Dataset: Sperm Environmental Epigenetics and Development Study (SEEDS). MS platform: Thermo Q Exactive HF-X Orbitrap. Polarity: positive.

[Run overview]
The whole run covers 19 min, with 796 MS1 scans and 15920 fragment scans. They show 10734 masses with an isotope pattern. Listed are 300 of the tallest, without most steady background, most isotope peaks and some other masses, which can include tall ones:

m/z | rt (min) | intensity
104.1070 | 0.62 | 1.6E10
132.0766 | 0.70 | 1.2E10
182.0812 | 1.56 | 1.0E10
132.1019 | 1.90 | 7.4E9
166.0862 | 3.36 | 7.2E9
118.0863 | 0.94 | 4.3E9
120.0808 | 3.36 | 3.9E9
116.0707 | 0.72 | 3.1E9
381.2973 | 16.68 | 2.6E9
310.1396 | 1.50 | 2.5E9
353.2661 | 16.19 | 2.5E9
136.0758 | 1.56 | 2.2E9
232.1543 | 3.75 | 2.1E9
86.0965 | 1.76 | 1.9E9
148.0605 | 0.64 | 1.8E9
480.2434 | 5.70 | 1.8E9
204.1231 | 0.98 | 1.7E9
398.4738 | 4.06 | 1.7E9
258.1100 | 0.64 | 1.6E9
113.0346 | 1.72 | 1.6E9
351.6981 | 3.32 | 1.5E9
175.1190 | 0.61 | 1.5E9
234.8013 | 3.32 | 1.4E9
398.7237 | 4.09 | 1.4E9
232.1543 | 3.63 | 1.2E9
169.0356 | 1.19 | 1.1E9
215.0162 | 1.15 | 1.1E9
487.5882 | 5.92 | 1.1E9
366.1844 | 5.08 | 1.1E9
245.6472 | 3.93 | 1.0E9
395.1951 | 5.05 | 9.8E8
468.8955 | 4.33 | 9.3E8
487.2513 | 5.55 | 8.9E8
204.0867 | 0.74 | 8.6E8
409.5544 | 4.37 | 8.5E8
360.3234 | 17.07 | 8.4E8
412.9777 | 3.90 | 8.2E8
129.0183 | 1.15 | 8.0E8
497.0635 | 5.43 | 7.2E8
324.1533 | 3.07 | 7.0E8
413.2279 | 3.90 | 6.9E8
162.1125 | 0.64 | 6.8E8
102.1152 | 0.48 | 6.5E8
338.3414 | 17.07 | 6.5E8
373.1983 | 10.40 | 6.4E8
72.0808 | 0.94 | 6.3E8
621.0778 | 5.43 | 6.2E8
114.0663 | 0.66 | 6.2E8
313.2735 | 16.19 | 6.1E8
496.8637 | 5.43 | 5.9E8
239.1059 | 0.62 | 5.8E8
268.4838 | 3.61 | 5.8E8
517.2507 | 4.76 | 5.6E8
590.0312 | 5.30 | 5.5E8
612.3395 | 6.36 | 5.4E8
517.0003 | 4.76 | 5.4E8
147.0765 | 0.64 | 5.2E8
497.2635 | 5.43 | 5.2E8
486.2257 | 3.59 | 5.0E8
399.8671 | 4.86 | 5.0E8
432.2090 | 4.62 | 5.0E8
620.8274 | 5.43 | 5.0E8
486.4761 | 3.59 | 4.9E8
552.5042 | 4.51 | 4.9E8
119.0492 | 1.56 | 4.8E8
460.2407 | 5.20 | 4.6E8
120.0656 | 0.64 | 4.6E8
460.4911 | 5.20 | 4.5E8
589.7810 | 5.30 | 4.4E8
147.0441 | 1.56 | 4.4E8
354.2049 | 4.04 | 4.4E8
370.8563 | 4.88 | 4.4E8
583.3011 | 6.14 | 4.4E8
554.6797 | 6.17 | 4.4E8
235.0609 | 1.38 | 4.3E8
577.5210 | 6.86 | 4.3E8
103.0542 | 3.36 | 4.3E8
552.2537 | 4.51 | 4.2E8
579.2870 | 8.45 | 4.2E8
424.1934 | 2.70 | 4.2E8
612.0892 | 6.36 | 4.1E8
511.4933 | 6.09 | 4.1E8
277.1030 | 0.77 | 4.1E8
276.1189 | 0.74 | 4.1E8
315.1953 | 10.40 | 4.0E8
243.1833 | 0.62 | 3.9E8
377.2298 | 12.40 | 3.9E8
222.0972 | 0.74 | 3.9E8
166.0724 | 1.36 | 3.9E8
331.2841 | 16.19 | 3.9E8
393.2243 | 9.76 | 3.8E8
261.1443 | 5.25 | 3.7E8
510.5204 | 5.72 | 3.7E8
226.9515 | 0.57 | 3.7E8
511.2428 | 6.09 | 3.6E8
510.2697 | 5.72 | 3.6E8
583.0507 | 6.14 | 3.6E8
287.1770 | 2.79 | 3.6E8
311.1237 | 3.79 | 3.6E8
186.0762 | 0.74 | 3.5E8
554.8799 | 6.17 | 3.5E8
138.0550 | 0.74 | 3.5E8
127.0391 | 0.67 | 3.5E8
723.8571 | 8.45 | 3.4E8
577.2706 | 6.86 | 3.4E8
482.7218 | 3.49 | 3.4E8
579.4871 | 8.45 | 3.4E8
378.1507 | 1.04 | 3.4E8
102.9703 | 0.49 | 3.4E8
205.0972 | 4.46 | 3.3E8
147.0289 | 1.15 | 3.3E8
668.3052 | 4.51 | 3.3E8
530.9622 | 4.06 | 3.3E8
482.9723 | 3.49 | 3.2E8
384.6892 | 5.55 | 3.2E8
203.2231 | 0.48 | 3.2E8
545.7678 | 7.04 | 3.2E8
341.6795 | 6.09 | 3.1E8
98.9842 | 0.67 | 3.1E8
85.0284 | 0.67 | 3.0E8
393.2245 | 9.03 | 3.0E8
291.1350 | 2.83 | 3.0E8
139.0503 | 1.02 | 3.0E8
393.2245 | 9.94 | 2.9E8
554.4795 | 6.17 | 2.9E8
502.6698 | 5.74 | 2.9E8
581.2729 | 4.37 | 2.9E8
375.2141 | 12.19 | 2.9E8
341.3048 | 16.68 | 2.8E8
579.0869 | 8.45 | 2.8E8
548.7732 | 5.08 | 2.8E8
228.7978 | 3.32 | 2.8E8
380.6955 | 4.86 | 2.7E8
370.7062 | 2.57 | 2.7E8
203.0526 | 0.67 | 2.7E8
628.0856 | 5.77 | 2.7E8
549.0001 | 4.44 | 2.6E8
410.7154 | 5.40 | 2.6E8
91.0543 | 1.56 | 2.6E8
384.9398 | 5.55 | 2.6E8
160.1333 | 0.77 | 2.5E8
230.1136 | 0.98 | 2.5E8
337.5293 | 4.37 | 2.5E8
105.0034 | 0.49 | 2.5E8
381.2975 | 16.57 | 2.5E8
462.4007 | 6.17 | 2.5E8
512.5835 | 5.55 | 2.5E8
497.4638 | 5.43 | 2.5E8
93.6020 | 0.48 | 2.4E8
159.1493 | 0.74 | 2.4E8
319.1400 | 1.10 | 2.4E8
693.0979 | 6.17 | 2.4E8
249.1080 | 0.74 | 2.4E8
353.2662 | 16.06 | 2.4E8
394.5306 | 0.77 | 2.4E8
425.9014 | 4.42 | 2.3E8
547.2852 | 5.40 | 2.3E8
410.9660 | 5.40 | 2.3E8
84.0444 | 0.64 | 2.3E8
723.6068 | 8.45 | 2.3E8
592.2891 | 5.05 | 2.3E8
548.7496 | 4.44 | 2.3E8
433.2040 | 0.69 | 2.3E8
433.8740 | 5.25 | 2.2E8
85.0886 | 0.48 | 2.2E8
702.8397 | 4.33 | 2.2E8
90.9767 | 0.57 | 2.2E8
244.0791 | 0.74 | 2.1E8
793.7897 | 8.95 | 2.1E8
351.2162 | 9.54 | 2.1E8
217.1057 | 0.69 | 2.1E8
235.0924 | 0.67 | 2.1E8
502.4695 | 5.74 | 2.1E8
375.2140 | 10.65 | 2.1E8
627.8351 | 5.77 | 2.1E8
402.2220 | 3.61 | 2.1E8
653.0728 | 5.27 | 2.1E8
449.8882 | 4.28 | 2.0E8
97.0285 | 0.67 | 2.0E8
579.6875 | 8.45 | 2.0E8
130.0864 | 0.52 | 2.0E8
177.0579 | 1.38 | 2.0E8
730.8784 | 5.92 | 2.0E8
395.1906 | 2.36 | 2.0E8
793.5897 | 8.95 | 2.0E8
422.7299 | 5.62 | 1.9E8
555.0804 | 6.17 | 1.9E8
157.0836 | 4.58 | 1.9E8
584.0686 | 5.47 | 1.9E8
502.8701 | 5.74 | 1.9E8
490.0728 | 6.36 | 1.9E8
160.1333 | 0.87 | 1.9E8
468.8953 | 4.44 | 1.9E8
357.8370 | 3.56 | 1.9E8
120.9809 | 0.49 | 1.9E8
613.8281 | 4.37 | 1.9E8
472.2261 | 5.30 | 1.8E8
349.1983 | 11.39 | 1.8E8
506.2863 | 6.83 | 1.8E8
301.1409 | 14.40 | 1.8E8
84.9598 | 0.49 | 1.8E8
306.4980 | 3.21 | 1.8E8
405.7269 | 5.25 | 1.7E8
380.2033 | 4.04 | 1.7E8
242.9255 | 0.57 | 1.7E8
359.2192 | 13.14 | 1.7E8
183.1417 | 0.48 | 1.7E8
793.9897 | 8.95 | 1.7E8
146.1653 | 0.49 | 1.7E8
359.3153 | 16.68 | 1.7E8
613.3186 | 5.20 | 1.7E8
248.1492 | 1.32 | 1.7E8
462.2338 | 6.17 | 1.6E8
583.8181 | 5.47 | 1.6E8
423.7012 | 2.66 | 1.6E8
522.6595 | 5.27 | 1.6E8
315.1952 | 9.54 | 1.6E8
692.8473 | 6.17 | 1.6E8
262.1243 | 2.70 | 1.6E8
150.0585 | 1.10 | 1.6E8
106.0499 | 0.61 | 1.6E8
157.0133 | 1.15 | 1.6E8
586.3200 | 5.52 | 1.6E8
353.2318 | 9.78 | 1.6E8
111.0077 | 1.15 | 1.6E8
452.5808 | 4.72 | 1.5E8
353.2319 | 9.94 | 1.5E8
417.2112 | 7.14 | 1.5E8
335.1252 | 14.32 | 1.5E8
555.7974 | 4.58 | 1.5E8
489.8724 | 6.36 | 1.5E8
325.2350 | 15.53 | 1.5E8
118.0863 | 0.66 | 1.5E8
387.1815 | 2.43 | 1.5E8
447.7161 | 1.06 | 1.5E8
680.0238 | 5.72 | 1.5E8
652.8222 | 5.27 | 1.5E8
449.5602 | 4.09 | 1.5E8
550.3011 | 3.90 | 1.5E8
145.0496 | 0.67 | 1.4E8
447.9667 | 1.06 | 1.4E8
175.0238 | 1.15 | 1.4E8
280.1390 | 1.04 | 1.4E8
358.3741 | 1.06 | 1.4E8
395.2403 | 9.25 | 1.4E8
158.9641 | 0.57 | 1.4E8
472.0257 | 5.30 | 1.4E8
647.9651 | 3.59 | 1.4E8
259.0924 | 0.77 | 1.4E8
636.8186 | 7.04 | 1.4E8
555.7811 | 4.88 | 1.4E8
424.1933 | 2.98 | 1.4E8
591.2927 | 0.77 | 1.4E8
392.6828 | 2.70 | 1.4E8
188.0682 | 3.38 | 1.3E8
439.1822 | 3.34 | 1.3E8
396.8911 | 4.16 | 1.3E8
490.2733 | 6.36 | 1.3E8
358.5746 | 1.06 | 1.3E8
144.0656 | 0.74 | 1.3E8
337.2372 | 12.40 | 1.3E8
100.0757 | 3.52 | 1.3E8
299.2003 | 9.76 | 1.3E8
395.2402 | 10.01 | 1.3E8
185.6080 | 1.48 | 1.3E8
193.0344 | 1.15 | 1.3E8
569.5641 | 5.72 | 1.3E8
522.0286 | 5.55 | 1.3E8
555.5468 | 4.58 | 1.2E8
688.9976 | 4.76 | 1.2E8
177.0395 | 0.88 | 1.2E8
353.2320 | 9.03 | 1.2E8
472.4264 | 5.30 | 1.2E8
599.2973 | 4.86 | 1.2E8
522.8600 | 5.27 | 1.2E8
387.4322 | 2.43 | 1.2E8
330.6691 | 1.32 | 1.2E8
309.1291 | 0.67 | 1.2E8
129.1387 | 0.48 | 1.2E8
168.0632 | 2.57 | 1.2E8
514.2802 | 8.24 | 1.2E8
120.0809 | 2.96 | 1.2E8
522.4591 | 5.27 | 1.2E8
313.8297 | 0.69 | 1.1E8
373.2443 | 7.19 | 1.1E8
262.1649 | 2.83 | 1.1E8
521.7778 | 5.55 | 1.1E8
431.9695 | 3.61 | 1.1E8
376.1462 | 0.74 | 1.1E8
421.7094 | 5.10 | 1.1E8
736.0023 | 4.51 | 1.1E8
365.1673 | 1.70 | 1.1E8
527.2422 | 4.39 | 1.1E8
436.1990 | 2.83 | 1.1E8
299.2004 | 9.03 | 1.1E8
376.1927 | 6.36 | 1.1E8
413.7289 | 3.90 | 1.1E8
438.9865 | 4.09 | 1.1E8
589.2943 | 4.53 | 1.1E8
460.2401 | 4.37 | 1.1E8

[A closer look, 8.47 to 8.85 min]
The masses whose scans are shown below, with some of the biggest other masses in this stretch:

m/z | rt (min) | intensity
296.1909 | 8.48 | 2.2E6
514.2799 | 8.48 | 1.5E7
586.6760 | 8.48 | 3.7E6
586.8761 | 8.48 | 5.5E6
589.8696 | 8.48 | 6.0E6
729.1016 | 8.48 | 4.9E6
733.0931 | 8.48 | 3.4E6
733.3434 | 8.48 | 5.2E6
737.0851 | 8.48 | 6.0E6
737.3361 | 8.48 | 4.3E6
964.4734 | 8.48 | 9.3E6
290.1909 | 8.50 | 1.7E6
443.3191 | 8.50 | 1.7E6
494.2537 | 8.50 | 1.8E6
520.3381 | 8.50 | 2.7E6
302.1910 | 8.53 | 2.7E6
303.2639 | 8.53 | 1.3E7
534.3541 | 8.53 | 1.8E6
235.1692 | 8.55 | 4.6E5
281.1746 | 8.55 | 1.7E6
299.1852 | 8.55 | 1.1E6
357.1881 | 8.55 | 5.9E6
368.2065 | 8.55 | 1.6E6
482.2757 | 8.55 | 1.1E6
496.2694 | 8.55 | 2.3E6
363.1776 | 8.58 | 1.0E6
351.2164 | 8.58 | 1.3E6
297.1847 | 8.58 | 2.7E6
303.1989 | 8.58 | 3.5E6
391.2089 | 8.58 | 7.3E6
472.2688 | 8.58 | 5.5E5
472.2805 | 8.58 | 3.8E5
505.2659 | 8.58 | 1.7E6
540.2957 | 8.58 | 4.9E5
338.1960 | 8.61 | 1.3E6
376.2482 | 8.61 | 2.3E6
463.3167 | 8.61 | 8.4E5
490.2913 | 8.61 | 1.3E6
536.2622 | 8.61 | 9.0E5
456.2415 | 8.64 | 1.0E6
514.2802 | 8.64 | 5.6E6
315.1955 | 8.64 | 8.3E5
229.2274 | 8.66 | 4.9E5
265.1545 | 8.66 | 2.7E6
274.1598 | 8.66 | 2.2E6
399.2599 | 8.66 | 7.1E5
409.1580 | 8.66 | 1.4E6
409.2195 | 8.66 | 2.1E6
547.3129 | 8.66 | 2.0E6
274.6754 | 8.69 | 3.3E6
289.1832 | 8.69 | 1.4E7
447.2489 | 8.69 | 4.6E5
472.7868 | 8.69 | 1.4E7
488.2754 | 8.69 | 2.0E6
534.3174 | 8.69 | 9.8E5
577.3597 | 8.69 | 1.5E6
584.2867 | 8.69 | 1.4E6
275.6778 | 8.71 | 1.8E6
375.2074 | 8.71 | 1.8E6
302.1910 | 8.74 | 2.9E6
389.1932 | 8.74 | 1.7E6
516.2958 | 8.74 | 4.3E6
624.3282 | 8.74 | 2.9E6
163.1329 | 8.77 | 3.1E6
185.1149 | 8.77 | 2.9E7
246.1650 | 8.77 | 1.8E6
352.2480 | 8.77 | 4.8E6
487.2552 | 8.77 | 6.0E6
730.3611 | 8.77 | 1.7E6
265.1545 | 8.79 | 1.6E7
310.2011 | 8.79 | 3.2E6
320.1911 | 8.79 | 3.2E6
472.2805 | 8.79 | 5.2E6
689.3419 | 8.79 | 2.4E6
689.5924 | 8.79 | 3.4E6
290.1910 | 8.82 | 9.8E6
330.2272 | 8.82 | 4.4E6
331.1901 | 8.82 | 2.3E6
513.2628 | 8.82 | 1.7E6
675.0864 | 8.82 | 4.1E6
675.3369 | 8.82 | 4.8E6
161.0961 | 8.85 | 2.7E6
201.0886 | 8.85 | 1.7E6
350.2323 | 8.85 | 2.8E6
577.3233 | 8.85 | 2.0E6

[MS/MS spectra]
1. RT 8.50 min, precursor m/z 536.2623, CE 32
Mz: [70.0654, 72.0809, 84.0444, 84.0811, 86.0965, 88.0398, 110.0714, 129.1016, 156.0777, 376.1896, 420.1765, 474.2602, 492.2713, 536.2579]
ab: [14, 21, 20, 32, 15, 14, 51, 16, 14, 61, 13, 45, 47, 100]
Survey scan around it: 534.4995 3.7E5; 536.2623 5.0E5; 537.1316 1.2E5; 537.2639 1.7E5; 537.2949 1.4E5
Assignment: By mass alone: 110.0714 C5H8N3+, 86.0965 C5H12N+, 84.0811 C5H10N+, 84.0444 C4H6NO+, 72.0809 C4H10N+.

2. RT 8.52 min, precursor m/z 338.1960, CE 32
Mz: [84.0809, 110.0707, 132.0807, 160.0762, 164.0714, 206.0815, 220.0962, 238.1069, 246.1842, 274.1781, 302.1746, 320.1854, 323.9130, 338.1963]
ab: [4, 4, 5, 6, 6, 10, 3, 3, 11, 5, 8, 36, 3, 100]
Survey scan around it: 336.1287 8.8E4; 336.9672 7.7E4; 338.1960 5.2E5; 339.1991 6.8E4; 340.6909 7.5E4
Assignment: Losses from the precursor: H2O to 320.1854, 2 H2O to 302.1746. Likely formula C18H27NO5 ([M+H]+, ion C18H28NO5+).

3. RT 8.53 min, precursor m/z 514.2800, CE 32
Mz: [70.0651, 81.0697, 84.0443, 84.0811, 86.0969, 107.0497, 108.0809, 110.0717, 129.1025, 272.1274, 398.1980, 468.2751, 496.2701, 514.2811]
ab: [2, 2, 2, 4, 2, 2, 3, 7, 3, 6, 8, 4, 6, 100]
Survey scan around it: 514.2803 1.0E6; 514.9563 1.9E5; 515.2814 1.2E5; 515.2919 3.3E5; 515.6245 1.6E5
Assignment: Losses from the precursor: H2O to 496.2701, CH2O2 to 468.2751. Composition C29H40NO7+; not identified further. A better scan would help confirm this.

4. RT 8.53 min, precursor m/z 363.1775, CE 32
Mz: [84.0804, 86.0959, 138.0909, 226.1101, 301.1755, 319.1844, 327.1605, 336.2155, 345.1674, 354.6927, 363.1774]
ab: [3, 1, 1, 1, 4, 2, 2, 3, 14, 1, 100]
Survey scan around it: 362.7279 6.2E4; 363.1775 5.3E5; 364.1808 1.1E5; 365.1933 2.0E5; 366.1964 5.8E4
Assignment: Losses from the precursor: H2O to 345.1674. By mass alone: 84.0804 C5H10N+.

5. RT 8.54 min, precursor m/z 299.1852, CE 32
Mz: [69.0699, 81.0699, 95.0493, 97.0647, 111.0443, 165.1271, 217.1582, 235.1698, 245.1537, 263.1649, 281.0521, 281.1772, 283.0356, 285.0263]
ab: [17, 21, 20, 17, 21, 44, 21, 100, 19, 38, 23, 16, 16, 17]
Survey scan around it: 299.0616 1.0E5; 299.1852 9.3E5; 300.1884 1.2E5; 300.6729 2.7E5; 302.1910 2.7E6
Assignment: Fragment formulas: 263.1649 C16H23O3+, 235.1698 C15H23O2+, 217.1582 C15H21O+, 165.1271 C11H17O+. Composition C16H27O5+; not identified further.

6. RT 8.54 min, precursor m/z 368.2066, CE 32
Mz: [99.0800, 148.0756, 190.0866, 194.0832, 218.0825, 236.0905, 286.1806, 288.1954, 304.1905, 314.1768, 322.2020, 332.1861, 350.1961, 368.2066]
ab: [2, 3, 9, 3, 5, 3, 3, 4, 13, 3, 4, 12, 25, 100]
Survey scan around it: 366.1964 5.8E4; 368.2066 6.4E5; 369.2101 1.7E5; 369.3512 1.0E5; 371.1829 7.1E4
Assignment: Composition C19H30NO6+; not identified further.

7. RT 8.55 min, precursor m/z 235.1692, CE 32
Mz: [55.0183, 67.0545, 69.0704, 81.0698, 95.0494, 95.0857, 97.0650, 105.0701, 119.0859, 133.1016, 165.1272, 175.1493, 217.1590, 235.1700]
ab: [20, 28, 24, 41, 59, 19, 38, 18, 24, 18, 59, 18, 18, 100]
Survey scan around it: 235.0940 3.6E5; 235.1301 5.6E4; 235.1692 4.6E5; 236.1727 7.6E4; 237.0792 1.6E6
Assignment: Appears at about the same time as scan 5, whose fragments include this mass, so it may be a piece formed before the scan. Without that clue: Composition C15H23O2+; not identified further.

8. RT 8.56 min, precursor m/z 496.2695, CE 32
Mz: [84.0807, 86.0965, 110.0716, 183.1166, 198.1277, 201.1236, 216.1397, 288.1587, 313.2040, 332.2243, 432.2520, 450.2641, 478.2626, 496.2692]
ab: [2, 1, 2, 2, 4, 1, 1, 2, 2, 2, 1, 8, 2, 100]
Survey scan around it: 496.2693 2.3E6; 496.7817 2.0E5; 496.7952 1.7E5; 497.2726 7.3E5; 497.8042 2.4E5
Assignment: Losses from the precursor: CH2O2 to 450.2641. Tentative composition C29H38NO6+.

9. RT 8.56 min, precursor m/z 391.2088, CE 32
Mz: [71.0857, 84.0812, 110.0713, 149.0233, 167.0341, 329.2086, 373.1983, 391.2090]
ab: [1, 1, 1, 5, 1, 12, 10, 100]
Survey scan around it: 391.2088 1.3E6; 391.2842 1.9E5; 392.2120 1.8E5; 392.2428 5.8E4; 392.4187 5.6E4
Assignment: Likely formula C20H32O6 ([M+Na]+, ion C20H32NaO6+).

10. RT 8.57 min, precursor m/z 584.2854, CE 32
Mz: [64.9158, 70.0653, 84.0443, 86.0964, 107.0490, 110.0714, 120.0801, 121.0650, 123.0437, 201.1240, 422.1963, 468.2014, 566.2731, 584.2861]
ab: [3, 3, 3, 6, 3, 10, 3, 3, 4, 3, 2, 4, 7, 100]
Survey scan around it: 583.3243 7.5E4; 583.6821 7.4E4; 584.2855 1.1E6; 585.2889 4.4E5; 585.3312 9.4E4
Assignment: By mass alone: 123.0437 C7H7O2+, 121.0650 C8H9O+, 110.0714 C5H8N3+, 107.0490 C7H7O+, 86.0964 C5H12N+.

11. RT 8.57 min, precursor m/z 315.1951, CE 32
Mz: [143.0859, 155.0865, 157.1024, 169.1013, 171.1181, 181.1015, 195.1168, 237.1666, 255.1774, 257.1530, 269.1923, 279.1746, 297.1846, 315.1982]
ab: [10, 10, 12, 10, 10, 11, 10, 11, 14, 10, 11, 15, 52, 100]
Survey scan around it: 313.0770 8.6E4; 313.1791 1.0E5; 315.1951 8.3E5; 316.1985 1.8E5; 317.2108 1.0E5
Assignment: Losses from the precursor: H2O to 297.1846, 2 H2O to 279.1746. Formula candidates: C20H27O3+ 0.92. Under C20H27O3+: assigned ions: 297.1846 C20H25O2+, 279.1746 C20H23O+, 257.1530 C17H21O2+, 195.1168 C15H15+, 181.1015 C14H13+, 143.0859 C11H11+.

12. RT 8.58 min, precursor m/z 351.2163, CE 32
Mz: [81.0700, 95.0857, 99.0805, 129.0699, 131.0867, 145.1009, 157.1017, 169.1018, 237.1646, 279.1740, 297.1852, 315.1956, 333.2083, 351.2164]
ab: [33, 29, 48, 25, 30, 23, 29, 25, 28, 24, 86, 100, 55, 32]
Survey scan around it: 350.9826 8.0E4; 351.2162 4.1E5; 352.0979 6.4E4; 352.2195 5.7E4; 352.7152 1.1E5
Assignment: Losses from the precursor: 2 H2O to 315.1956, 3 H2O to 297.1852. Likely formula C20H30O5 ([M+H]+, ion C20H31O5+).

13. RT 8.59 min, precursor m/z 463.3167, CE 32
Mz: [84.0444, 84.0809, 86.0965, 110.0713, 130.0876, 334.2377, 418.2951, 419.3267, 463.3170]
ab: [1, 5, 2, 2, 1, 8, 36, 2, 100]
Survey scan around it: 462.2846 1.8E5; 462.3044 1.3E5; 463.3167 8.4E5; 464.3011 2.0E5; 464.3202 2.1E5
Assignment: Losses from the precursor: CH3NO to 418.2951. Tentative composition C26H43N2O5+. A better scan would help confirm this.

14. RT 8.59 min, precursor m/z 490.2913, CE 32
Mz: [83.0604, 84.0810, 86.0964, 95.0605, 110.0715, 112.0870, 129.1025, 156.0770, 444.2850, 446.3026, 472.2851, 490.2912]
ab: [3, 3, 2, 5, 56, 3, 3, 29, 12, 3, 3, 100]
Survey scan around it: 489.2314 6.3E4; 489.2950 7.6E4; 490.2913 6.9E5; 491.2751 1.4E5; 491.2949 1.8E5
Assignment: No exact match. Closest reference: His-bMCA, CC(CCC(=O)NC(Cc1c[nH]cn1)C(=O)O)C1CCC2C3C(O)C(O)C4CC(O)CCC4(C)C3CCC12C ([M+H]+ 546.3538), shifted by -56.0626 (-C4H8). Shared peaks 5, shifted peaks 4. Formula C26H39N3O6, [M+H]+. Treat the relationship as a lead only.

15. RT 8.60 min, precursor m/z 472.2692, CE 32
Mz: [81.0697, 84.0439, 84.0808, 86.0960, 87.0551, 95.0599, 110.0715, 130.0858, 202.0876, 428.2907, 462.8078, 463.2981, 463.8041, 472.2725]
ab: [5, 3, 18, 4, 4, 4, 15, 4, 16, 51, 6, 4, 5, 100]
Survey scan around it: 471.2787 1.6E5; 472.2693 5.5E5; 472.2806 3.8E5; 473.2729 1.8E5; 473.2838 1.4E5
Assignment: By mass alone: 110.0715 C5H8N3+, 87.0551 C3H7N2O+, 86.0960 C5H12N+, 84.0808 C5H10N+, 81.0697 C6H9+. The spectrum may be mixed.

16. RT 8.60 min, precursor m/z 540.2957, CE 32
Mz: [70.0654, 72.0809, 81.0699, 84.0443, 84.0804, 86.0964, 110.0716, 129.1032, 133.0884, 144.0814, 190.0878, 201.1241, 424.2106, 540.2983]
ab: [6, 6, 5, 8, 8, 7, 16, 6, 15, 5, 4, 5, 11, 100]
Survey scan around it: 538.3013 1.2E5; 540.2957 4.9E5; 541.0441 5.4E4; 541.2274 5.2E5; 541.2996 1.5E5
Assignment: By mass alone: 110.0716 C5H8N3+, 86.0964 C5H12N+, 84.0804 C5H10N+, 84.0443 C4H6NO+, 72.0809 C4H10N+.

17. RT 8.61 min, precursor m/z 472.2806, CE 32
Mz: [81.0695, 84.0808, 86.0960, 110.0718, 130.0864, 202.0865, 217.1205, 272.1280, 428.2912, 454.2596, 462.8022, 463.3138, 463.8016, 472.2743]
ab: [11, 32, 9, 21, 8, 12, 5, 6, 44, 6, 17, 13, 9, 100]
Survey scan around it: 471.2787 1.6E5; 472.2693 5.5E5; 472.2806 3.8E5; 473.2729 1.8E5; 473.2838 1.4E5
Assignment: Comes out with scan 14, and the two masses fit one molecule, C26H39N3O6, as [M+H]+ there and [M+H-H2O]+ here. Without that clue: Losses from the precursor: CO2 to 428.2912. By mass alone: 130.0864 C6H12NO2+, 86.0960 C5H12N+, 84.0808 C5H10N+, 81.0695 C6H9+. Formula candidates: C26H38N3O5+ 0.37. The spectrum may be mixed.

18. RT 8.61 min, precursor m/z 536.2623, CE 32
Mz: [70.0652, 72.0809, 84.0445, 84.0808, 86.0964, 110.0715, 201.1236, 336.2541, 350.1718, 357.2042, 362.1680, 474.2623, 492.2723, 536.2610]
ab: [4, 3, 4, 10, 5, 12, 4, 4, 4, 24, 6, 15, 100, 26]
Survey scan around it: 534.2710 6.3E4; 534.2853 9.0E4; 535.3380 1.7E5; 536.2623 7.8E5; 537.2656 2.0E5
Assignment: Composition C29H39NNaO7+; not identified further. Another ion of the same compound would help confirm this.

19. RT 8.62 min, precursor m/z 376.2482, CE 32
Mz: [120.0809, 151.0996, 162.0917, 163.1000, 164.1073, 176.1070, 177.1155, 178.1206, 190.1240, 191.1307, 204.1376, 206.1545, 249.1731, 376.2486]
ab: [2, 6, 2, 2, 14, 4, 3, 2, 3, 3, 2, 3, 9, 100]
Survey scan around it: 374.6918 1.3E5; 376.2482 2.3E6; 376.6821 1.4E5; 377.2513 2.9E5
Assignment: Assigned product ions: 176.1070 C11H14NO+, 164.1073 C10H14NO+. Likely formula C22H33NO4 ([M+H]+, ion C22H34NO4+).

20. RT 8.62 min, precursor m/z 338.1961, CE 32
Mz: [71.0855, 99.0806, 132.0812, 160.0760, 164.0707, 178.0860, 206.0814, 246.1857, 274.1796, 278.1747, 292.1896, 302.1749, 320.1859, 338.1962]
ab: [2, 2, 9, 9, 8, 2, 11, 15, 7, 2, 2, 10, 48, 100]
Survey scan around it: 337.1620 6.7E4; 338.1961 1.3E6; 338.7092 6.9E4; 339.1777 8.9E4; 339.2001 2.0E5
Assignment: Assigned ions: 320.1859 C18H26NO4+, 302.1749 C18H24NO3+, 246.1857 C16H24NO+, 206.0814 C11H12NO3+. Likely formula C18H27NO5 ([M+H]+, ion C18H28NO5+).

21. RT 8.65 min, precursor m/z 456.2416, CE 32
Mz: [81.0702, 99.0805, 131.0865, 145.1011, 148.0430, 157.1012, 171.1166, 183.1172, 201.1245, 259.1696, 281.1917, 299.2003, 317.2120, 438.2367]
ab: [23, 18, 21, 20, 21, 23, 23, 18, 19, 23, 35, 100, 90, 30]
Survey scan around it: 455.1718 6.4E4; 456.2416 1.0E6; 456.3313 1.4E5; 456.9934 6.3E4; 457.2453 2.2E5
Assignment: Composition C23H38NO6S+; not identified further.

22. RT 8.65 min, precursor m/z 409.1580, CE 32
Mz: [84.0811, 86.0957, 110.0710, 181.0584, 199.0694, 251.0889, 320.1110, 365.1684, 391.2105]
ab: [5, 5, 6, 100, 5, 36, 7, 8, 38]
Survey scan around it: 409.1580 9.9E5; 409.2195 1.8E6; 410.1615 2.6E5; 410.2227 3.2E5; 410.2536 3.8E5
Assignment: By mass alone: 110.0710 C5H8N3+, 84.0811 C5H10N+. The spectrum may be mixed.

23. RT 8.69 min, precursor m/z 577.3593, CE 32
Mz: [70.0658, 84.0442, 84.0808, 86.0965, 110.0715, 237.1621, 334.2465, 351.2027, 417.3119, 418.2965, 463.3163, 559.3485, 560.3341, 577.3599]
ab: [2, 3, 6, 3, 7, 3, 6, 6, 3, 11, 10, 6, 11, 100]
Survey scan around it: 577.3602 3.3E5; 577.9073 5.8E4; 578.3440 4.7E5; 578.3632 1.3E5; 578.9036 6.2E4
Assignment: Losses from the precursor: NH3 to 560.3341, H2O to 559.3485. Assigned ions: 560.3341 C30H46N3O7+, 463.3163 C26H43N2O5+, 418.2965 C25H40NO4+. Tentative composition C30H49N4O7+.

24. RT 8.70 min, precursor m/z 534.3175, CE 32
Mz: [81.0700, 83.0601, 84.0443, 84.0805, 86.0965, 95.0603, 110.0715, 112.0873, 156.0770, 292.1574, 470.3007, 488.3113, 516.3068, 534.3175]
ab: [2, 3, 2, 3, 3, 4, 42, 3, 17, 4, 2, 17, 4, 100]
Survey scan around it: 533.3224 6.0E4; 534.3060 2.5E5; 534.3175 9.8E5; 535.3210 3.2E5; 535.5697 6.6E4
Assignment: Losses from the precursor: CH2O2 to 488.3113. Formula candidates: C28H44N3O7+ 0.87. The first would be C28H43N3O7 as [M+H]+. Under C28H44N3O7+: fragments: 516.3068 C28H42N3O6+, 488.3113 C27H42N3O5+, 156.0770 C6H10N3O2+, 110.0715 C5H8N3+, 95.0603 C5H7N2+, 86.0965 C5H12N+. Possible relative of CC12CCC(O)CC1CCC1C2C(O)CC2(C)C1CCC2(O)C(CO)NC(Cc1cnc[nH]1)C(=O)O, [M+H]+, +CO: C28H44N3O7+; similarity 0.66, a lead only.

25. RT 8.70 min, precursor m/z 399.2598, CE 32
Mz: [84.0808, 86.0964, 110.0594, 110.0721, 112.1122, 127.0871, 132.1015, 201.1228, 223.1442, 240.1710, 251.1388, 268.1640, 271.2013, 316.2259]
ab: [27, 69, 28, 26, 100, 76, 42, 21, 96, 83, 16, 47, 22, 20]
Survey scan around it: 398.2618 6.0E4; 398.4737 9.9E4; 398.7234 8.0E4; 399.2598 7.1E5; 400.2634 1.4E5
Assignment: By mass alone: 127.0871 C6H11N2O+, 112.1122 C7H14N+, 86.0964 C5H12N+, 84.0808 C5H10N+. Formula candidates: C19H35N4O5+ 0.44.

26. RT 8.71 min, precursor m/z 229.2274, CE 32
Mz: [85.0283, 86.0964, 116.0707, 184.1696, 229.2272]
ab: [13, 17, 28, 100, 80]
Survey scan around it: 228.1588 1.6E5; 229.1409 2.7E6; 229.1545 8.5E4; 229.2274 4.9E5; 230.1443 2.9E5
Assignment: Losses from the precursor: C2H7N to 184.1696. Tentative composition C13H29N2O+. The spectrum may be mixed.

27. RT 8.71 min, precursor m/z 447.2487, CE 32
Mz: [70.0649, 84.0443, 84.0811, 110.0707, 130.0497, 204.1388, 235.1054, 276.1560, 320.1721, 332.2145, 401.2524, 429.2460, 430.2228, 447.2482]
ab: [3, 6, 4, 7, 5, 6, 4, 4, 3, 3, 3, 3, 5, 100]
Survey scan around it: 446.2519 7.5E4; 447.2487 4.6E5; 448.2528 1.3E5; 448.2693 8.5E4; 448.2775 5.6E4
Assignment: Losses from the precursor: NH3 to 430.2228. Tentative composition C24H35N2O6+. A better scan would help confirm this.

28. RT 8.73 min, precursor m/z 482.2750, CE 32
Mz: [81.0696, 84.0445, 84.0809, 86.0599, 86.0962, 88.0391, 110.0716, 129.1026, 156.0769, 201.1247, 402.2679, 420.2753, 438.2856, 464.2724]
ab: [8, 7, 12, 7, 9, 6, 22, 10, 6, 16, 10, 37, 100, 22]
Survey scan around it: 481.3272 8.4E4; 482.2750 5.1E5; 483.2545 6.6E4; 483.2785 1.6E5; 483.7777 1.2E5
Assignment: Losses from the precursor: CO2 to 438.2856. By mass alone: 129.1026 C6H13N2O+, 110.0716 C5H8N3+, 86.0962 C5H12N+, 84.0809 C5H10N+, 81.0696 C6H9+.

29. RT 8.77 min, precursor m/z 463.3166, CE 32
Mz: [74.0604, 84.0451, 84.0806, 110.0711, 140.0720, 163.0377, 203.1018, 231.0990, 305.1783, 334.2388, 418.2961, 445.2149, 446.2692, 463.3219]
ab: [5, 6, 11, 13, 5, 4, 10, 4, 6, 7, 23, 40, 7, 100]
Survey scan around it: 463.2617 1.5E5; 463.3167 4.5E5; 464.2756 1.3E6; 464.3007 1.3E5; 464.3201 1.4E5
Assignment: Losses from the precursor: CH3NO to 418.2961. By mass alone: 110.0711 C5H8N3+, 84.0806 C5H10N+, 84.0451 C4H6NO+, 74.0604 C3H8NO+.

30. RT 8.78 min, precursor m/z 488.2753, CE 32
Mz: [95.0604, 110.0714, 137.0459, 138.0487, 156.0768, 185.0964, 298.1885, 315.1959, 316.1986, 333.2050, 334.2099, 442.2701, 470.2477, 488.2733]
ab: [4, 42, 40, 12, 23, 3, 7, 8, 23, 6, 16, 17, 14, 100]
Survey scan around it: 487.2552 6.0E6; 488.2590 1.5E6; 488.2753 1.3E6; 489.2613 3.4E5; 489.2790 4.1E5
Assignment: Losses from the precursor: CH2O2 to 442.2701. Tentative composition C26H38N3O6+. Another ion of the same compound would help confirm this. The spectrum may be mixed.

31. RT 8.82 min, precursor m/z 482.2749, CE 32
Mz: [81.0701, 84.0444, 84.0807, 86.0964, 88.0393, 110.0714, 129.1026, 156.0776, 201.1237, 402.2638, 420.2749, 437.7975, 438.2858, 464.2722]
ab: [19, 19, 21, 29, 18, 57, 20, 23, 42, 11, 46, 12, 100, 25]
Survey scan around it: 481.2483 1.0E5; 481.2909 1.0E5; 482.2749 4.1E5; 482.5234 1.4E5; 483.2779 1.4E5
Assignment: Losses from the precursor: CO2 to 438.2858. By mass alone: 129.1026 C6H13N2O+, 110.0714 C5H8N3+, 86.0964 C5H12N+, 84.0807 C5H10N+, 84.0444 C4H6NO+.

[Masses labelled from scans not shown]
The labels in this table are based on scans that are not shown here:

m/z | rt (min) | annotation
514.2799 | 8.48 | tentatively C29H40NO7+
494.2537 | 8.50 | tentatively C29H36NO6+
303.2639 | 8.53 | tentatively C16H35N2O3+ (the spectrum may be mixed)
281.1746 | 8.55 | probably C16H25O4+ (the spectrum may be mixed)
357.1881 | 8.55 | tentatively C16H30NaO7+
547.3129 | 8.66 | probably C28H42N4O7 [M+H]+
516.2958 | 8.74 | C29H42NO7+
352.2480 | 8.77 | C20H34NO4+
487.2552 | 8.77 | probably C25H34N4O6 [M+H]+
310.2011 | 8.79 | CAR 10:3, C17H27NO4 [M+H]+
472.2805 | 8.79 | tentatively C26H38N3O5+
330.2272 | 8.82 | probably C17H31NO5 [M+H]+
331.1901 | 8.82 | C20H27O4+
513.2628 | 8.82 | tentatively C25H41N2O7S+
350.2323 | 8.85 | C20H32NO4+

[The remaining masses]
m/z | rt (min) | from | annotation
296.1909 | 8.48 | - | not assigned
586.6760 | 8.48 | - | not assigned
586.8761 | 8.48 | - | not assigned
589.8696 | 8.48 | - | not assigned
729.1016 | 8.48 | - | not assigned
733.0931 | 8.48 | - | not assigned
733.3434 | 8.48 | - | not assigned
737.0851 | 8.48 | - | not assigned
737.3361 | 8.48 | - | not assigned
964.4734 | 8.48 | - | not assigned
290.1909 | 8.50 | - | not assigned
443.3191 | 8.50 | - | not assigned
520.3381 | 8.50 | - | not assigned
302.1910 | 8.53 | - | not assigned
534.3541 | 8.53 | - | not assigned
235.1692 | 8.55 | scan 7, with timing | C15H23O2+, probably an in-source fragment of the molecule that gives 299.1852 (C16H27O5+)
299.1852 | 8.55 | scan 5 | C16H27O5+
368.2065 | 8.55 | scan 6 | C19H30NO6+
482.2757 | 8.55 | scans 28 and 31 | not assigned
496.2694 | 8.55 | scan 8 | tentatively C29H38NO6+
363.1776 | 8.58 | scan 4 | not assigned
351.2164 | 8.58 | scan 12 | probably C20H30O5 [M+H]+
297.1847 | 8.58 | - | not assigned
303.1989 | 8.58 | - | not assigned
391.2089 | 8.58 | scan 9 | probably C20H32O6 [M+Na]+
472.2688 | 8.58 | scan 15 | not assigned
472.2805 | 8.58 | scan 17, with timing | probably [M+H-H2O]+ of the molecule that gives 490.2913 (C26H39N3O6)
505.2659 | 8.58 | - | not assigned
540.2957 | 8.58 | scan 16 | not assigned
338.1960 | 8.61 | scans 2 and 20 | probably C18H27NO5 [M+H]+
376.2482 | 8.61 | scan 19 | probably C22H33NO4 [M+H]+
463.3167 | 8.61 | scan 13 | tentatively C26H43N2O5+
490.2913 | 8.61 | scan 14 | probably C26H39N3O6 [M+H]+
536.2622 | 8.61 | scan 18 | probably C29H39NNaO7+
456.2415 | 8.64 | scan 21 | C23H38NO6S+
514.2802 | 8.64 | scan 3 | probably C29H40NO7+
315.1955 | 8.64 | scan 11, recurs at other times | not assigned (perhaps background, or a peak's tail)
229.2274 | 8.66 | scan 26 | tentatively C13H29N2O+ (the spectrum may be mixed)
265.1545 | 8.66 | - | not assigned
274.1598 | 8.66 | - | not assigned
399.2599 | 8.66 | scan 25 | not assigned
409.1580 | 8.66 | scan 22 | not assigned
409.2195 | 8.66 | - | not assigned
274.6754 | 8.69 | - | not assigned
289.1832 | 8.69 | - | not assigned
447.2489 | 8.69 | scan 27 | tentatively C24H35N2O6+
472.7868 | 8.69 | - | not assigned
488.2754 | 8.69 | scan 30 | tentatively C26H38N3O6+ (the spectrum may be mixed)
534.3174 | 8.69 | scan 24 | not assigned
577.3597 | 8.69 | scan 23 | tentatively C30H49N4O7+
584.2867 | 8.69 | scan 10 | not assigned
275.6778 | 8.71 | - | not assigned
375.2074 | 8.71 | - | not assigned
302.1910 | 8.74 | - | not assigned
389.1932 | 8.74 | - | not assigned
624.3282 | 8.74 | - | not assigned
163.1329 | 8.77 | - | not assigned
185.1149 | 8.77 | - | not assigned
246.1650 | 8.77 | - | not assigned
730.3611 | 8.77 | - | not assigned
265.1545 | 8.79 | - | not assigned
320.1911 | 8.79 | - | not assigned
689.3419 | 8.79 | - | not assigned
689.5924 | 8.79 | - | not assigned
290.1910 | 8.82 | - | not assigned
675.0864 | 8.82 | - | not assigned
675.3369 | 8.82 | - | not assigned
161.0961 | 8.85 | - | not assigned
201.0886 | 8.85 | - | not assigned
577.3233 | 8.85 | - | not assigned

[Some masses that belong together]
- At 8.61 min, 2 masses probably come from one molecule, C26H39N3O6: 490.2913 [M+H]+ and 472.2805 [M+H-H2O]+.